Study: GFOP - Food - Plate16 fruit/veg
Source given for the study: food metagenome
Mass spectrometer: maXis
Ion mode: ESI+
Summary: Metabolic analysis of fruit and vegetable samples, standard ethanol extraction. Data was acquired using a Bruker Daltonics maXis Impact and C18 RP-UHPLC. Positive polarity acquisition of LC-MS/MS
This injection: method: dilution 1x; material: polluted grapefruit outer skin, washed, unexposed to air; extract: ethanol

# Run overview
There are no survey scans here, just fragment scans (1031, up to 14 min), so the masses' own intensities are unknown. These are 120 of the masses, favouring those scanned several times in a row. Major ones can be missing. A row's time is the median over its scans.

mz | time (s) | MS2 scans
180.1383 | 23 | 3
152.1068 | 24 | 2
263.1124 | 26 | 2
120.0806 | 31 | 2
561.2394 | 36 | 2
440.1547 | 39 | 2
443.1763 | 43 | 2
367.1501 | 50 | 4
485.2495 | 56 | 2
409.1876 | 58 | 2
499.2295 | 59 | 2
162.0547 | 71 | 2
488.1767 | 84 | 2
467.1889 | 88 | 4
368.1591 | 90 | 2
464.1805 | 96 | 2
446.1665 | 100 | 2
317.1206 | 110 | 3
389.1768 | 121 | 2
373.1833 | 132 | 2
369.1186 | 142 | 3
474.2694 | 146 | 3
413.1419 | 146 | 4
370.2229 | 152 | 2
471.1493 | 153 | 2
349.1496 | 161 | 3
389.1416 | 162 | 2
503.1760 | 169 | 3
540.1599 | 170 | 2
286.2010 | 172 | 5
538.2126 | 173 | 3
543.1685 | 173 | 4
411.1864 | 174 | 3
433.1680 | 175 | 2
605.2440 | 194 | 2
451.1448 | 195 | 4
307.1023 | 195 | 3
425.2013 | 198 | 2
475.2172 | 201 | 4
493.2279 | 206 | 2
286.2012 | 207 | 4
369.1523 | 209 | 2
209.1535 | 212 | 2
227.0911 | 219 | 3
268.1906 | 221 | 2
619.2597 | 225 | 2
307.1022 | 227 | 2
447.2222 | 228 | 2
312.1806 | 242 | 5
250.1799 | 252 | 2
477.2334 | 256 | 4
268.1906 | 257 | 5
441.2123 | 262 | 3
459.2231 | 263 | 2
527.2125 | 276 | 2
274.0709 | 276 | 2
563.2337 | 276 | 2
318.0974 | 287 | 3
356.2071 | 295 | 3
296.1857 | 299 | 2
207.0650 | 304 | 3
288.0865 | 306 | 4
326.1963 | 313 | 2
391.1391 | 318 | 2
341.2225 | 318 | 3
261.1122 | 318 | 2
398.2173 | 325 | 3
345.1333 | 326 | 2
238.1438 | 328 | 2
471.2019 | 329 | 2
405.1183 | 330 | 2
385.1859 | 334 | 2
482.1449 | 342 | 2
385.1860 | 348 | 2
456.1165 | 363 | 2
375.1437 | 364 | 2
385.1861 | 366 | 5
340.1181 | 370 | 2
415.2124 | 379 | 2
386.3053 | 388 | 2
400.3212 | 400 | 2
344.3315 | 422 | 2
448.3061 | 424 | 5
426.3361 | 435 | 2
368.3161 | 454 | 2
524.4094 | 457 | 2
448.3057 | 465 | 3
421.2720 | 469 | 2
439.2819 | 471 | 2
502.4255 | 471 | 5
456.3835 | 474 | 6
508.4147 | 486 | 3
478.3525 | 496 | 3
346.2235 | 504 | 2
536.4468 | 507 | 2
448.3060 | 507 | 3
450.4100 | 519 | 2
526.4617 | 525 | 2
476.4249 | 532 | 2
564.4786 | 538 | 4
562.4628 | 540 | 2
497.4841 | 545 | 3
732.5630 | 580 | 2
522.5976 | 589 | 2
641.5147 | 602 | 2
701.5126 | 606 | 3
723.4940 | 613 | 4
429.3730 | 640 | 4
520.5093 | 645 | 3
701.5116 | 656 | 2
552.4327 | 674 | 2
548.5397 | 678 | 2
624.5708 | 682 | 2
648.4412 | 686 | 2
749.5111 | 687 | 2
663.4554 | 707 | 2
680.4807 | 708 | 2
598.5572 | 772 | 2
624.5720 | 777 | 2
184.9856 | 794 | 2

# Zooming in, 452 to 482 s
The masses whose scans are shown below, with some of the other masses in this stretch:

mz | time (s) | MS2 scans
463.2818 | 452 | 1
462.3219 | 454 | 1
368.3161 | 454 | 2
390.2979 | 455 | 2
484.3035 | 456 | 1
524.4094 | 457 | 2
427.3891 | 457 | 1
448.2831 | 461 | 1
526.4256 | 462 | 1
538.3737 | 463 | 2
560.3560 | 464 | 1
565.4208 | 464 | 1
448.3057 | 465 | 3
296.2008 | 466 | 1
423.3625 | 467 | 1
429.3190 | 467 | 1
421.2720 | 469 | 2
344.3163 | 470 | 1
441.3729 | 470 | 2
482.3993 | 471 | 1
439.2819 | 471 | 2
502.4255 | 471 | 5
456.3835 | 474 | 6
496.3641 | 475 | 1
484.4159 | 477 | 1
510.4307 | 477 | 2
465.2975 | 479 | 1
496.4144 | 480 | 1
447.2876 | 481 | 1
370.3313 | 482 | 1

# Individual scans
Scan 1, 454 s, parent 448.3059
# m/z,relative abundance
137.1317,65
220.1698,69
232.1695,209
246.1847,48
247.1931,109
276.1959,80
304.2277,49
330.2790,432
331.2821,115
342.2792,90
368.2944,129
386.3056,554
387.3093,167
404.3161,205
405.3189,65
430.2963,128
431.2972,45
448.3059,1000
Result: Composition C26H42NO5+; not identified further. (p = 0.99).
Assigned peaks:
- 448.3059: C26H42NO5+ (precursor)
- 430.2963: C26H40NO4+ (H2O lost)
- 404.3161: C25H42NO3+ (CO2 lost)
- 386.3056: C25H40NO2+ (CH2O3 lost)
- 368.2944: C25H38NO+ (CH4O4 lost)
- 342.2792: C23H36NO+ (C3H6O4 lost)
- 330.2790: C22H36NO+ (C4H6O4 lost)
- 304.2277: C19H30NO2+ (C7H12O3 lost)
- 276.1959: C17H26NO2+ (C9H16O3 lost)
- 247.1931: C16H25NO+•
- 246.1847: C16H24NO+
- 232.1695: C15H22NO+
- 220.1698: C14H22NO+
- 137.1317: C10H17+

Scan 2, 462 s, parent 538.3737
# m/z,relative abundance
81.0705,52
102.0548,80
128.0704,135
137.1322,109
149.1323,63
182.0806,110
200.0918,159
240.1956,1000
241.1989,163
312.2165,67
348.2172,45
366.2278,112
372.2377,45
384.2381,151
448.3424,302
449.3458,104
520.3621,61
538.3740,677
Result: Best ion formula, uncertain: C30H52NO7+. (p = 0.68).
Assigned peaks:
- 538.3740: C30H52NO7+ (precursor)
- 520.3621: C30H50NO6+ (H2O lost)
- 448.3424: C27H46NO4+ (C3H6O3 lost)
- 384.2381: C20H34NO6+ (C10H18O lost)
- 372.2377: C19H34NO6+ (C11H18O lost)
- 366.2278: C20H32NO5+ (C10H20O2 lost)
- 348.2172: C20H30NO4+ (C10H22O3 lost)
- 312.2165: C17H30NO4+
- 240.1956: C14H26NO2+
- 200.0918: C9H14NO4+
- 182.0806: C9H12NO3+
- 149.1323: C11H17+
- 137.1322: C10H17+
- 128.0704: C6H10NO2+
- 102.0548: C4H8NO2+
- 81.0705: C6H9+

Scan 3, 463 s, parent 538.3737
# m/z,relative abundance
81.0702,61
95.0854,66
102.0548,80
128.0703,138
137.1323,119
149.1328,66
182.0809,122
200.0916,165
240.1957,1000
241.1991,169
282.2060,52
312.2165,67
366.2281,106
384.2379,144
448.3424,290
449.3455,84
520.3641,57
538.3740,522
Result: Best ion formula, uncertain: C30H52NO7+. (p = 0.68).
Assigned peaks:
- 538.3740: C30H52NO7+ (precursor)
- 520.3641: C30H50NO6+ (H2O lost)
- 448.3424: C27H46NO4+ (C3H6O3 lost)
- 384.2379: C20H34NO6+ (C10H18O lost)
- 366.2281: C20H32NO5+ (C10H20O2 lost)
- 312.2165: C17H30NO4+
- 282.2060: C16H28NO3+
- 240.1957: C14H26NO2+
- 200.0916: C9H14NO4+
- 182.0809: C9H12NO3+
- 149.1328: C11H17+
- 137.1323: C10H17+
- 128.0703: C6H10NO2+
- 102.0548: C4H8NO2+
- 95.0854: C7H11+
- 81.0702: C6H9+

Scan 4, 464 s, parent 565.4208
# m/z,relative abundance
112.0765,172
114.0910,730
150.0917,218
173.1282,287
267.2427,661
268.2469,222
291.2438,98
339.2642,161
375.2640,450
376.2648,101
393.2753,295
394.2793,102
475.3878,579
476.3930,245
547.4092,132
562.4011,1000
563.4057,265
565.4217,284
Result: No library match. Formula: undetermined. Losses from the precursor: H2O to 547.4092. Fragments with one fitting formula: 173.1282 C8H17N2O2+, 150.0917 C9H12NO+, 114.0910 C6H12NO+.

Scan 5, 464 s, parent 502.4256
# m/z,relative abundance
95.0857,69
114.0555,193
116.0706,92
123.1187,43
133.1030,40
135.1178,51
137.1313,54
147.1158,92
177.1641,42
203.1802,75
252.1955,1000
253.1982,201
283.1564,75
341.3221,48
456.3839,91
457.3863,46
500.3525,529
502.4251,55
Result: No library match. Formula: undetermined. Fragments with one fitting formula: 116.0706 C5H10NO2+, 95.0857 C7H11+.

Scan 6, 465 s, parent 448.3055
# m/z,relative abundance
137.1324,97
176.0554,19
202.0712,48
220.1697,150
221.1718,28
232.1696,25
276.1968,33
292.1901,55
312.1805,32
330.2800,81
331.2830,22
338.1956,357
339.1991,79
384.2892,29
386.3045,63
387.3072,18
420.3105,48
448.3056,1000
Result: Best ion formula, uncertain: C26H42NO5+. (p = 0.68).
Assigned peaks:
- 448.3056: C26H42NO5+ (precursor)
- 420.3105: C25H42NO4+ (CO lost)
- 386.3045: C25H40NO2+ (CH2O3 lost)
- 384.2892: C25H38NO2+ (CH2O2 + H2O lost)
- 338.1956: C18H28NO5+ (C8H14 lost)
- 330.2800: C22H36NO+ (C4H6O4 lost)
- 312.1805: C16H26NO5+ (C10H16 lost)
- 292.1901: C17H26NO3+ (C9H16O2 lost)
- 232.1696: C15H22NO+
- 220.1697: C14H22NO+
- 202.0712: C8H12NO5+
- 176.0554: C6H10NO5+
- 137.1324: C10H17+

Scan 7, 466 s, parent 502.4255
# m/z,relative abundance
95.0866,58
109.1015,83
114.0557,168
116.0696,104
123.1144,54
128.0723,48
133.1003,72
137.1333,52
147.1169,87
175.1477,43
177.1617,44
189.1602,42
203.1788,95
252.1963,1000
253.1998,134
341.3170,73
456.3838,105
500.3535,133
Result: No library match. Candidate ion formulas, none certain: C32H56NO3+, score 0.69. If C32H56NO3+: assigned product ions: 456.3838 C30H50NO2+, 252.1963 C15H26NO2+, 203.1788 C15H23+, 175.1477 C13H19+, 147.1169 C11H15+, 137.1333 C10H17+, 133.1003 C10H13+, 116.0696 C5H10NO2+, 114.0557 C5H8NO2+, 109.1015 C8H13+. Losses from the precursor: C2H6O to 456.3838.

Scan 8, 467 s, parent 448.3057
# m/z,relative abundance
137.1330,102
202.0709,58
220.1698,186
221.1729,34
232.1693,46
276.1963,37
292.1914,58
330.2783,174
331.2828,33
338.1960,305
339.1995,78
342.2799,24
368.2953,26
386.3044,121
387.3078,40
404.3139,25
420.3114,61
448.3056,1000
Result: Best ion formula, uncertain: C26H42NO5+. (p = 0.68).
Assigned peaks:
- 448.3056: C26H42NO5+ (precursor)
- 420.3114: C25H42NO4+ (CO lost)
- 386.3044: C25H40NO2+ (CH2O3 lost)
- 368.2953: C25H38NO+ (CH4O4 lost)
- 342.2799: C23H36NO+ (C3H6O4 lost)
- 338.1960: C18H28NO5+ (C8H14 lost)
- 330.2783: C22H36NO+ (C4H6O4 lost)
- 292.1914: C17H26NO3+ (C9H16O2 lost)
- 276.1963: C17H26NO2+ (C9H16O3 lost)
- 232.1693: C15H22NO+
- 220.1698: C14H22NO+
- 202.0709: C8H12NO5+
- 137.1330: C10H17+

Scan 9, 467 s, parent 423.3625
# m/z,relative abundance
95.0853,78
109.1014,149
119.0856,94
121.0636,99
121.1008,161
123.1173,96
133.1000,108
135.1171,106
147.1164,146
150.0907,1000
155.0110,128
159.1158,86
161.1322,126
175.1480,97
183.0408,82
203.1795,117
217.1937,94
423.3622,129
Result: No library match. Formula: undetermined. Fragments with one fitting formula: 161.1322 C12H17+, 150.0907 C9H12NO+, 147.1164 C11H15+, 135.1171 C10H15+, 123.1173 C9H15+, 121.1008 C9H13+, 119.0856 C9H11+, 109.1014 C8H13+, 95.0853 C7H11+.

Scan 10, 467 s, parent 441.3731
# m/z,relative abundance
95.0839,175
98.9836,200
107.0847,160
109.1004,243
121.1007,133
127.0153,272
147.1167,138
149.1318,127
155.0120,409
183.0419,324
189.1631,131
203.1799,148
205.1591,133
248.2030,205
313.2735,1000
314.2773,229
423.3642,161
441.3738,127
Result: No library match. Formula: undetermined. Fragments with one fitting formula: 149.1318 C11H17+, 147.1167 C11H15+, 121.1007 C9H13+.

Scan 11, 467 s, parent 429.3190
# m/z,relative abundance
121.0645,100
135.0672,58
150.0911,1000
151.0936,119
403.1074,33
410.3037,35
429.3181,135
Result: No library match. Formula: undetermined. Fragments with one fitting formula: 150.0911 C9H12NO+, 121.0645 C8H9O+.

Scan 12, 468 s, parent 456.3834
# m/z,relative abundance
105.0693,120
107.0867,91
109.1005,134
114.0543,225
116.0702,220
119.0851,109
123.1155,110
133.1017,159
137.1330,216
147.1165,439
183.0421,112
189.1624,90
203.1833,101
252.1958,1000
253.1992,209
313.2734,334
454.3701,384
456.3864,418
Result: Best ion formula, uncertain: C30H50NO2+. (p = 0.66).
Assigned peaks:
- 456.3864: C30H50NO2+ (precursor)
- 252.1958: C15H26NO2+
- 147.1165: C11H15+
- 137.1330: C10H17+
- 133.1017: C10H13+
- 119.0851: C9H11+
- 116.0702: C5H10NO2+
- 114.0543: C5H8NO2+
- 109.1005: C8H13+
- 105.0693: C8H9+

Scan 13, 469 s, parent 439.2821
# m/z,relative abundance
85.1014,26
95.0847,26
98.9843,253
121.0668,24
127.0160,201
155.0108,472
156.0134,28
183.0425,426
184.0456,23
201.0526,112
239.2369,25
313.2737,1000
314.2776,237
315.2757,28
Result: [M+H]+ of C21H43O7P; a weak lead is CCCCCCCCCCCCCCCC(=O)OCC(O)COP(=O)(O)OCC or something close to it. (p = 0.69). Likely class: Glycerophospholipids.
Assigned peaks:
- 313.2737: C19H37O3+ (C2H7O4P lost)
- 201.0526: C5H14O6P+
- 155.0108: C3H8O5P+
- 127.0160: C2H8O4P+
- 98.9843: H4O4P+

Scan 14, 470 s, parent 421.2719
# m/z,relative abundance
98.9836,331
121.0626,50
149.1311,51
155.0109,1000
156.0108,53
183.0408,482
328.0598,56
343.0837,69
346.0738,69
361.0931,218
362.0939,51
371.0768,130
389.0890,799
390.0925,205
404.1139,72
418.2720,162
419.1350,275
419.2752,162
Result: Best ion formula, uncertain: C21H42O6P+. This ion alone may not settle the call. Much of the strong signal is not assigned to this ion.

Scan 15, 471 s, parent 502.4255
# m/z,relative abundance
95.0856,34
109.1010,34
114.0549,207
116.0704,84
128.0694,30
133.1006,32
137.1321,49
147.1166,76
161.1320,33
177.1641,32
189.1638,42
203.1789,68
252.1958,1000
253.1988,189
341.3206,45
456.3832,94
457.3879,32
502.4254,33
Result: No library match. Candidate ion formulas, none certain: C32H56NO3+, score 0.82. If C32H56NO3+: assigned product ions: 456.3832 C30H50NO2+, 341.3206 C25H41+, 252.1958 C15H26NO2+, 203.1789 C15H23+, 189.1638 C14H21+, 147.1166 C11H15+, 137.1321 C10H17+.

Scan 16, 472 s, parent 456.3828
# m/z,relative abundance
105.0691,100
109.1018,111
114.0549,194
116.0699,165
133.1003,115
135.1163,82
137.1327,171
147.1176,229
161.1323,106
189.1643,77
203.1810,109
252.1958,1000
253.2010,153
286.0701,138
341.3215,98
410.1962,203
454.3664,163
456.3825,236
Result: Best ion formula, uncertain: C30H50NO2+. (p = 0.66).
Assigned peaks:
- 456.3825: C30H50NO2+ (precursor)
- 252.1958: C15H26NO2+
- 189.1643: C14H21+
- 161.1323: C12H17+
- 147.1176: C11H15+
- 137.1327: C10H17+
- 135.1163: C10H15+
- 133.1003: C10H13+
- 116.0699: C5H10NO2+
- 114.0549: C5H8NO2+
- 109.1018: C8H13+
- 105.0691: C8H9+

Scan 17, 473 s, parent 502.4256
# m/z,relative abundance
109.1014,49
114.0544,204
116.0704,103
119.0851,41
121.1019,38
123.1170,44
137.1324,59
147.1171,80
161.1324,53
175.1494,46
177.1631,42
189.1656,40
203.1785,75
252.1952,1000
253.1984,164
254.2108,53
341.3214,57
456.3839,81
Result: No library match. Candidate ion formulas, none certain: C32H56NO3+, score 0.81. If C32H56NO3+: fragment formulas: 456.3839 C30H50NO2+, 254.2108 C15H28NO2+, 252.1952 C15H26NO2+, 203.1785 C15H23+, 177.1631 C13H21+, 161.1324 C12H17+, 147.1171 C11H15+, 137.1324 C10H17+, 123.1170 C9H15+, 119.0851 C9H11+, 116.0704 C5H10NO2+, 114.0544 C5H8NO2+, 109.1014 C8H13+.

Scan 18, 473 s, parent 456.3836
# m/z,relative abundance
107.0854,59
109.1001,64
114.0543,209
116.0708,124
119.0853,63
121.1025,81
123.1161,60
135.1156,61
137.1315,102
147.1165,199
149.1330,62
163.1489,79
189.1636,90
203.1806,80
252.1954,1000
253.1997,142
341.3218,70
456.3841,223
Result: Best ion formula, uncertain: C30H50NO2+. (p = 0.66).
Assigned peaks:
- 456.3841: C30H50NO2+ (precursor)
- 252.1954: C15H26NO2+
- 189.1636: C14H21+
- 163.1489: C12H19+
- 149.1330: C11H17+
- 147.1165: C11H15+
- 137.1315: C10H17+
- 123.1161: C9H15+
- 119.0853: C9H11+
- 116.0708: C5H10NO2+
- 114.0543: C5H8NO2+
- 109.1001: C8H13+
- 107.0854: C8H11+

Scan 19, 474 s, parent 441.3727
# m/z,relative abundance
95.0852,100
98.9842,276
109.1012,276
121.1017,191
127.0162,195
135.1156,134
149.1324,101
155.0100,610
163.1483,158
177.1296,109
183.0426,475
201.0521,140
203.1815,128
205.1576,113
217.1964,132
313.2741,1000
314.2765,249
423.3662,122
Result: Best ion formula, uncertain: C30H49O2+. This spectrum alone may not be enough to confirm it. Much of the strong signal is not assigned to this ion.

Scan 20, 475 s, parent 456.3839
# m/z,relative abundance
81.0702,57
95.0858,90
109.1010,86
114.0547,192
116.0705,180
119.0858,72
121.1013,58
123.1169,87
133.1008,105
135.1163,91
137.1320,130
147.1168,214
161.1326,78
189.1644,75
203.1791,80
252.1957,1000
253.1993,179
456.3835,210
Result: Best ion formula, uncertain: C30H50NO2+. (p = 0.66).
Assigned peaks:
- 456.3835: C30H50NO2+ (precursor)
- 252.1957: C15H26NO2+
- 203.1791: C15H23+
- 189.1644: C14H21+
- 161.1326: C12H17+
- 147.1168: C11H15+
- 137.1320: C10H17+
- 135.1163: C10H15+
- 133.1008: C10H13+
- 123.1169: C9H15+
- 121.1013: C9H13+
- 119.0858: C9H11+
- 116.0705: C5H10NO2+
- 114.0547: C5H8NO2+
- 109.1010: C8H13+
- 95.0858: C7H11+
- 81.0702: C6H9+

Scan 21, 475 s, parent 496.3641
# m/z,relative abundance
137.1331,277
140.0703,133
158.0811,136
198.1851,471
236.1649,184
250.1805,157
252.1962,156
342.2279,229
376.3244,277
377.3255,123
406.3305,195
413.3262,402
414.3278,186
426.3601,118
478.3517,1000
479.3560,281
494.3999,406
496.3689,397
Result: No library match. Formula: undetermined. Fragments with one fitting formula: 158.0811 C7H12NO3+, 140.0703 C7H10NO2+.

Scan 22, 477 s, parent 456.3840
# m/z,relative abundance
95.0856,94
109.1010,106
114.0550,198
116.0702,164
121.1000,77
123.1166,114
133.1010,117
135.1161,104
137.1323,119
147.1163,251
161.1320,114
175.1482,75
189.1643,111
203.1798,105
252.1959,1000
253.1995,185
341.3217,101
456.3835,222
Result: Best ion formula, uncertain: C30H50NO2+. (p = 0.66).
Assigned peaks:
- 456.3835: C30H50NO2+ (precursor)
- 252.1959: C15H26NO2+
- 203.1798: C15H23+
- 189.1643: C14H21+
- 175.1482: C13H19+
- 161.1320: C12H17+
- 147.1163: C11H15+
- 137.1323: C10H17+
- 135.1161: C10H15+
- 133.1010: C10H13+
- 123.1166: C9H15+
- 116.0702: C5H10NO2+
- 114.0550: C5H8NO2+
- 109.1010: C8H13+
- 95.0856: C7H11+

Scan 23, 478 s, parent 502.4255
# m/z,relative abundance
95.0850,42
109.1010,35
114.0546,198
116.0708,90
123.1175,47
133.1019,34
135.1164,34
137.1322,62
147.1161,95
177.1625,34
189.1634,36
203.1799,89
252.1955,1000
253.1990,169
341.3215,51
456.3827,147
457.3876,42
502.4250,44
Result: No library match. Candidate ion formulas, none certain: C32H56NO3+, score 0.78. If C32H56NO3+: assigned product ions: 456.3827 C30H50NO2+, 252.1955 C15H26NO2+, 203.1799 C15H23+, 147.1161 C11H15+, 137.1322 C10H17+, 123.1175 C9H15+, 116.0708 C5H10NO2+, 114.0546 C5H8NO2+, 95.0850 C7H11+. Losses from the precursor: C2H6O to 456.3827.

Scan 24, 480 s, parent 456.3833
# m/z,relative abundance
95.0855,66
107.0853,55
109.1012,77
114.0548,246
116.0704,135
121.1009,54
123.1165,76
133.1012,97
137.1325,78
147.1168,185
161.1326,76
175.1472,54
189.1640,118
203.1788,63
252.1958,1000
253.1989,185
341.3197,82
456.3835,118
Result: Best ion formula, uncertain: C30H50NO2+. (p = 0.66).
Assigned peaks:
- 456.3835: C30H50NO2+ (precursor)
- 341.3197: C25H41+ (C5H9NO2 lost)
- 252.1958: C15H26NO2+
- 203.1788: C15H23+
- 189.1640: C14H21+
- 175.1472: C13H19+
- 161.1326: C12H17+
- 147.1168: C11H15+
- 137.1325: C10H17+
- 133.1012: C10H13+
- 123.1165: C9H15+
- 121.1009: C9H13+
- 116.0704: C5H10NO2+
- 114.0548: C5H8NO2+
- 109.1012: C8H13+
- 107.0853: C8H11+
- 95.0855: C7H11+

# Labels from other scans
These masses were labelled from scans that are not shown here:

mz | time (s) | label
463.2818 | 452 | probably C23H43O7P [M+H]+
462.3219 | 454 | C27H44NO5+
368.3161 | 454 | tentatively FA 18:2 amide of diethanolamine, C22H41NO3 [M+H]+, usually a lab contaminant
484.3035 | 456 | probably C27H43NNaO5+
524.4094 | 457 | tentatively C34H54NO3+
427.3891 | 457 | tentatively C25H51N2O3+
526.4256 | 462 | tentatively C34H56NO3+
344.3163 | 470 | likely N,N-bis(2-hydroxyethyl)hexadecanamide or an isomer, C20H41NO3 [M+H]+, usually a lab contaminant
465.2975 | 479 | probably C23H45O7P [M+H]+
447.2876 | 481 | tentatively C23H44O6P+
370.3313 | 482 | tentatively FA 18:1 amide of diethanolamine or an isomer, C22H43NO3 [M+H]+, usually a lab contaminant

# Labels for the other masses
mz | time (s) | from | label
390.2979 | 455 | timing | probably [M+Na]+ of the molecule that gives 368.3161 (tentatively FA 18:2 amide of diethanolamine), usually a lab contaminant
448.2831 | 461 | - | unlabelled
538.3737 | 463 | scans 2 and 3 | tentatively C30H52NO7+
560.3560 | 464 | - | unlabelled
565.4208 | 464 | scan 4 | unlabelled
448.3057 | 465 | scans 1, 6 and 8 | C26H42NO5+
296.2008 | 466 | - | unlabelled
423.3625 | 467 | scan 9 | unlabelled
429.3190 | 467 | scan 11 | unlabelled
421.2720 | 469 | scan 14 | tentatively C21H42O6P+ (the spectrum may be mixed)
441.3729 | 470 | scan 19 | tentatively C30H49O2+ (the spectrum may be mixed)
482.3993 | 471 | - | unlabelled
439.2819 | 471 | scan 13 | tentatively CCCCCCCCCCCCCCCC(=O)OCC(O)COP(=O)(O)OCC or an isomer, C21H43O7P [M+H]+
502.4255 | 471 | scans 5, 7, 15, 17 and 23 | unlabelled
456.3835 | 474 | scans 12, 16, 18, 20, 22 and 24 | tentatively C30H50NO2+
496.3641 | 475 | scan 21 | unlabelled
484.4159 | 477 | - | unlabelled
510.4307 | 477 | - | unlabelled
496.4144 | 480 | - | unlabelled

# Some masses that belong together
- At 454 s, 2 masses probably come from one molecule, tentatively FA 18:2 amide of diethanolamine (C22H41NO3), usually a lab contaminant: 368.3161 [M+H]+ and 390.2979 [M+Na]+.